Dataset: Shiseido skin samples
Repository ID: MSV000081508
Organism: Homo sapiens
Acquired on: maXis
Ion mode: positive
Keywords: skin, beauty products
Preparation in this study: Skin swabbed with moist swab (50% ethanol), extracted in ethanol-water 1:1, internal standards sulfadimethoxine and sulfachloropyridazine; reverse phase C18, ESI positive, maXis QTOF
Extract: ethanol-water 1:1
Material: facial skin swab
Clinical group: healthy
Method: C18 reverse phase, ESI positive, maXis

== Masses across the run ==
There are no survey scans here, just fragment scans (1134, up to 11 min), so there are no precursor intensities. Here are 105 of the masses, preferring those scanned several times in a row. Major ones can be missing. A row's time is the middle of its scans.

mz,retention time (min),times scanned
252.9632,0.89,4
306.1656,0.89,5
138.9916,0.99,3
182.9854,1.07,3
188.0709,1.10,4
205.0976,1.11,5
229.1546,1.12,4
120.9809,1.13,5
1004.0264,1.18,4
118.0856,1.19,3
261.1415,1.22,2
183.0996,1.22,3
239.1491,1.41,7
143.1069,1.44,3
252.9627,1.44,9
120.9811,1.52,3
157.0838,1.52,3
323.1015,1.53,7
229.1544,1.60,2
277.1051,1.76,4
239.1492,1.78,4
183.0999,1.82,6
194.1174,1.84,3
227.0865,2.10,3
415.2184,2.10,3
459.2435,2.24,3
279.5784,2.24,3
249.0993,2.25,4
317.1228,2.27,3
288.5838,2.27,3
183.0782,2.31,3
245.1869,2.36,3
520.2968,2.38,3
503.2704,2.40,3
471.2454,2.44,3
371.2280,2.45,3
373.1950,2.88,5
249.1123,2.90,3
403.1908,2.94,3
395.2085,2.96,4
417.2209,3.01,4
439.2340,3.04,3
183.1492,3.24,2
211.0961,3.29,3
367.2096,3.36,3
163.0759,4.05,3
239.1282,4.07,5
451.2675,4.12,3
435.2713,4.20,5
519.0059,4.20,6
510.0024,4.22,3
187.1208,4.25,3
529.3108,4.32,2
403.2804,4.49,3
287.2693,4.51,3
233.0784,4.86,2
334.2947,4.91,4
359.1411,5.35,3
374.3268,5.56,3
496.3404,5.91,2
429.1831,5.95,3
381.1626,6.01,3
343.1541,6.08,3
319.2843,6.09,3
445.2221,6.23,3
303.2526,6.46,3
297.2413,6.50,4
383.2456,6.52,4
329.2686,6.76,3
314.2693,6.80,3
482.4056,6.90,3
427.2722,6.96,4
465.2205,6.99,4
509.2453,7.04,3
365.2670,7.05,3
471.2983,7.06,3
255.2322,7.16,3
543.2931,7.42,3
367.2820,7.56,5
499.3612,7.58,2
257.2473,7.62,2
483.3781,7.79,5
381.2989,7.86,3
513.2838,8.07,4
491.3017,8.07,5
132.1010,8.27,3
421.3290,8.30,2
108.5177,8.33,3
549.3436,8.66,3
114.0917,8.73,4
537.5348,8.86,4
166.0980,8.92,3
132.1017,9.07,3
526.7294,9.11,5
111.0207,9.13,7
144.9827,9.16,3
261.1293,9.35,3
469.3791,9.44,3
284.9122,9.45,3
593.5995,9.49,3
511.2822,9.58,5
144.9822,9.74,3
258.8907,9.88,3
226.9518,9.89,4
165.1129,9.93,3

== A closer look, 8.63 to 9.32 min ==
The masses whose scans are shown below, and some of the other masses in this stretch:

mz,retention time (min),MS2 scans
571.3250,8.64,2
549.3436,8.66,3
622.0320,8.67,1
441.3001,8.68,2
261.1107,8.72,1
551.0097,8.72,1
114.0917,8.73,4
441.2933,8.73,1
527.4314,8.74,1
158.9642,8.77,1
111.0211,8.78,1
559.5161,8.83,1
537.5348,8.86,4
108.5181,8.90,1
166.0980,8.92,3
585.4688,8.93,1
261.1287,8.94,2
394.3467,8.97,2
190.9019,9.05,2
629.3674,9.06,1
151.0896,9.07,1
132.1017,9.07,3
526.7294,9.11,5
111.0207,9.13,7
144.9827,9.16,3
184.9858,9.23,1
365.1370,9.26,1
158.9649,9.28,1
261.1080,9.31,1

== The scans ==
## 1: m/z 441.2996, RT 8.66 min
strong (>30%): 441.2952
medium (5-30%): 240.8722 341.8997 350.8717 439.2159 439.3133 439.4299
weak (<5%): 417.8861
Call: Best ion formula, uncertain: C26H42NaO4+. This ion alone may not settle the call.

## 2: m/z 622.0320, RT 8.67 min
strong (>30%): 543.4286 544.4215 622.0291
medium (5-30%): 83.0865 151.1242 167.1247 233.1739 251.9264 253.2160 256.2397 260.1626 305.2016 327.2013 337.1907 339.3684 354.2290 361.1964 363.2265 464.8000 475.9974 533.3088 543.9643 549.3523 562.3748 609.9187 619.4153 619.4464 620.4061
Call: Small ions: 151.1242 C9H15N2+, 83.0865 C6H11+.

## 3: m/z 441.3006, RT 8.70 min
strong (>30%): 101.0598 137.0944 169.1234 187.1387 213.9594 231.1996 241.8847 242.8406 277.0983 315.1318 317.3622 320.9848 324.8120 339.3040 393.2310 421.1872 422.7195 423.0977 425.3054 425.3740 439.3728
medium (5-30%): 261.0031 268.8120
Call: Best ion formula, uncertain: C26H42NaO4+. This ion alone may not settle the call.

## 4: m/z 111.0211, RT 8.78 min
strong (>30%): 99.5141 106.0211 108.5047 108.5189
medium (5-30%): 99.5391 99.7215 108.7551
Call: Best ion formula, uncertain: C2H8O3P+. A better scan would help confirm this. Much of the strong signal is not assigned to this ion.

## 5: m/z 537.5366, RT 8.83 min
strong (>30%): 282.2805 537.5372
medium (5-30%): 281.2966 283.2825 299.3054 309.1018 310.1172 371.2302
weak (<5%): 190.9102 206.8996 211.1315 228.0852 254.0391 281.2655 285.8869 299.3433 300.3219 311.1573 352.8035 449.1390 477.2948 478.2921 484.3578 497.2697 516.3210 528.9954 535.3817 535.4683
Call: [M+H]+ of C34H68N2O2; a weak lead is N-[2-(hexadecanoylamino)ethyl]hexadecanamide, CCCCCCCCCCCCCCCC(=O)NCCNC(=O)CCCCCCCCCCCCCCC or something close to it.
Peak assignments:
m/z 537.5372 C34H69N2O2+ precursor
m/z 299.3054 C18H39N2O+
m/z 282.2805 C18H36NO+
m/z 281.2966 C18H37N2+

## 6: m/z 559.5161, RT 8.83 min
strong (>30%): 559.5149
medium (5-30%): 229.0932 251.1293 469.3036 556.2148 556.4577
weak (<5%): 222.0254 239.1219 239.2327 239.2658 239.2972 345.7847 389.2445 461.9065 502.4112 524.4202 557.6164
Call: Comes out with scan 5, and the two masses fit one molecule, C34H68N2O2, as [M+H]+ there and [M+Na]+ here. The ion is then C34H68N2NaO2+.

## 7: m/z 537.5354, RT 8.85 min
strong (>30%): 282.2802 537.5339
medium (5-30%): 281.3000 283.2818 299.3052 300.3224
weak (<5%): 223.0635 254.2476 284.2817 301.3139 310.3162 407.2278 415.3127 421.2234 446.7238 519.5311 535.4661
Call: [M+H]+ of C34H68N2O2; a weak lead is N-[2-(hexadecanoylamino)ethyl]hexadecanamide, CCCCCCCCCCCCCCCC(=O)NCCNC(=O)CCCCCCCCCCCCCCC or something close to it. A better scan would help confirm this.
Peak assignments:
m/z 537.5339 C34H69N2O2+ precursor
m/z 299.3052 C18H39N2O+
m/z 282.2802 C18H36NO+

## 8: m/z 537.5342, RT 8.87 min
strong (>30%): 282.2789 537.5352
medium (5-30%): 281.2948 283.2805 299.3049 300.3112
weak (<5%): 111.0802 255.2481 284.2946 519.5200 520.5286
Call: [M+H]+ of C34H68N2O2; a weak lead is N-[2-(hexadecanoylamino)ethyl]hexadecanamide, CCCCCCCCCCCCCCCC(=O)NCCNC(=O)CCCCCCCCCCCCCCC or something close to it.
Peak assignments:
m/z 537.5352 C34H69N2O2+ precursor
m/z 299.3049 C18H39N2O+
m/z 282.2789 C18H36NO+
m/z 281.2948 C18H37N2+

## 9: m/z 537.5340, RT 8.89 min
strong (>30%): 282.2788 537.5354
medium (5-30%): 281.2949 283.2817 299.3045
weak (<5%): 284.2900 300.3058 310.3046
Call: [M+H]+ of C34H68N2O2; a weak lead is N-[2-(hexadecanoylamino)ethyl]hexadecanamide, CCCCCCCCCCCCCCCC(=O)NCCNC(=O)CCCCCCCCCCCCCCC or something close to it. Class: Fatty Acyls.
Peak assignments:
m/z 537.5354 C34H69N2O2+ precursor
m/z 299.3045 C18H39N2O+
m/z 282.2788 C18H36NO+
m/z 281.2949 C18H37N2+

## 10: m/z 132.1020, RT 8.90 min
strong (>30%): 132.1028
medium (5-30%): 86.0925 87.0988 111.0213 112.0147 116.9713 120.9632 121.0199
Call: Ion formula C6H14NO2+; adduct and structure open. Much of the strong signal is not assigned to this ion.

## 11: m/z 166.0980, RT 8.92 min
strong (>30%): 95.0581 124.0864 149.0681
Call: C8H12N3O+; most likely C8H11N3O as [M+H]+. No structure assigned.
Peak assignments:
m/z 124.0864 C6H10N3+ (loss of C2H2O)
Candidates for C8H11N3O [M+H]+, with the chance of each:
CC(=O)Nc1cc(C)cc(N)n1 (in silico): 6%
4-(1-methylpyrazol-4-yl)pyrrolidin-2-one, Cn1cc(C2CNC(=O)C2)cn1: 5%
other: 89%

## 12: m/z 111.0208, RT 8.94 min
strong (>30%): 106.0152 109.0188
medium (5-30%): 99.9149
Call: Best ion formula, uncertain: C3H8ClO2+.

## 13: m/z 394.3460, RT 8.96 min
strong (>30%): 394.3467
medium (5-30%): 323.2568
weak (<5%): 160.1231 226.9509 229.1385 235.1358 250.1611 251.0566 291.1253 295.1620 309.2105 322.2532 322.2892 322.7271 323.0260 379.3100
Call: Best ion formula, uncertain: C28H44N+. A better scan would help confirm this.

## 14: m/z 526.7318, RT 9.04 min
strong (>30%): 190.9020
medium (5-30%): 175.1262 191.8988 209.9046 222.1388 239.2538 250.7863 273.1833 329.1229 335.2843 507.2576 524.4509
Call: Likely inorganic or metal-containing ion. A better scan would help confirm this.

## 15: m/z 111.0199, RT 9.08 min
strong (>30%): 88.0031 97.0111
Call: Best ion formula, uncertain: C2H8O3P+. A better scan would help confirm this.

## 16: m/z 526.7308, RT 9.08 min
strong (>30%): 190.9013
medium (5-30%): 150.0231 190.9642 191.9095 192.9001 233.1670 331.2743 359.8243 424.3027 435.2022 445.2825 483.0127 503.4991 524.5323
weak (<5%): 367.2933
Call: Likely inorganic or metal-containing ion. A better scan would help confirm this.

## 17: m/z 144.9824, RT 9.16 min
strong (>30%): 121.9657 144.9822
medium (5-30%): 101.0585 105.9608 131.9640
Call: Best ion formula, uncertain: C5H2N2NaS+. A better scan would help confirm this. Much of the strong signal is not assigned to this ion.

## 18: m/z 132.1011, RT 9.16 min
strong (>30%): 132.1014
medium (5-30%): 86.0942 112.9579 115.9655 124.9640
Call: Best ion formula, uncertain: C6H14NO2+.

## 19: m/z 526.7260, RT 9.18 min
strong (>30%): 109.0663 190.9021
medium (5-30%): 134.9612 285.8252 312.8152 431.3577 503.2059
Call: Likely inorganic or metal-containing ion. A better scan would help confirm this.

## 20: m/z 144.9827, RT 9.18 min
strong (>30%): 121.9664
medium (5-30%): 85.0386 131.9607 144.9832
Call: Best ion formula, uncertain: C5H2N2NaS+. Much of the strong signal is not assigned to this ion.

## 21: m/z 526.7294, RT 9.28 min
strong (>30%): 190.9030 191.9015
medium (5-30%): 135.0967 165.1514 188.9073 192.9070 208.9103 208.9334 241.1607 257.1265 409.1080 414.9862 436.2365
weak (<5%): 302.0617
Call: Likely inorganic or metal-containing ion. A better scan would help confirm this.

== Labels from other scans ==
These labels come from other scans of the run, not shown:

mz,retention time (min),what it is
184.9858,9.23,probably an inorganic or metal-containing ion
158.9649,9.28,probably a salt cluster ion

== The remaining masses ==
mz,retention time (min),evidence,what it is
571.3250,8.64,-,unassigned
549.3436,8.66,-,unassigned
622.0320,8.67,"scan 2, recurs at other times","unassigned (perhaps background, or a peak's tail)"
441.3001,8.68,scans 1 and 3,tentatively C26H42NaO4+
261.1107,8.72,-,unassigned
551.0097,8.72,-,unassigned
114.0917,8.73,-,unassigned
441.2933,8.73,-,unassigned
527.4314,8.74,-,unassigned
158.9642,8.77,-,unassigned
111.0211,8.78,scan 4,tentatively C2H8O3P+ (the spectrum may be mixed)
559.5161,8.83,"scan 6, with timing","probably [M+Na]+ of the molecule that gives 537.5348 (tentatively N-[2-(hexadecanoylamino)ethyl]hexadecanamide or an isomer), usually a lab contaminant"
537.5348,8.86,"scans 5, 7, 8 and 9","tentatively N-[2-(hexadecanoylamino)ethyl]hexadecanamide or an isomer, C34H68N2O2 [M+H]+, usually a lab contaminant"
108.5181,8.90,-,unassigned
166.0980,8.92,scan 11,probably C8H11N3O [M+H]+
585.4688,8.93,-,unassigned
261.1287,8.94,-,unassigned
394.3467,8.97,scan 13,tentatively C28H44N+
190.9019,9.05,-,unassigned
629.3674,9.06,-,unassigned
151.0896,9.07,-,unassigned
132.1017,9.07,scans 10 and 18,probably C6H14NO2+ (the spectrum may be mixed)
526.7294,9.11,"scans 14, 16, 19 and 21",probably an inorganic or metal-containing ion
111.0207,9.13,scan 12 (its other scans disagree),tentatively C3H8ClO2+
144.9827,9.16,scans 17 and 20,tentatively C5H2N2NaS+ (the spectrum may be mixed)
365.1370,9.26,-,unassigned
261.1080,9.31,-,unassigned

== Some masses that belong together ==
- At 8.86 min, 2 masses probably come from one molecule, tentatively N-[2-(hexadecanoylamino)ethyl]hexadecanamide or an isomer (C34H68N2O2), usually a lab contaminant: 537.5348 [M+H]+ and 559.5161 [M+Na]+.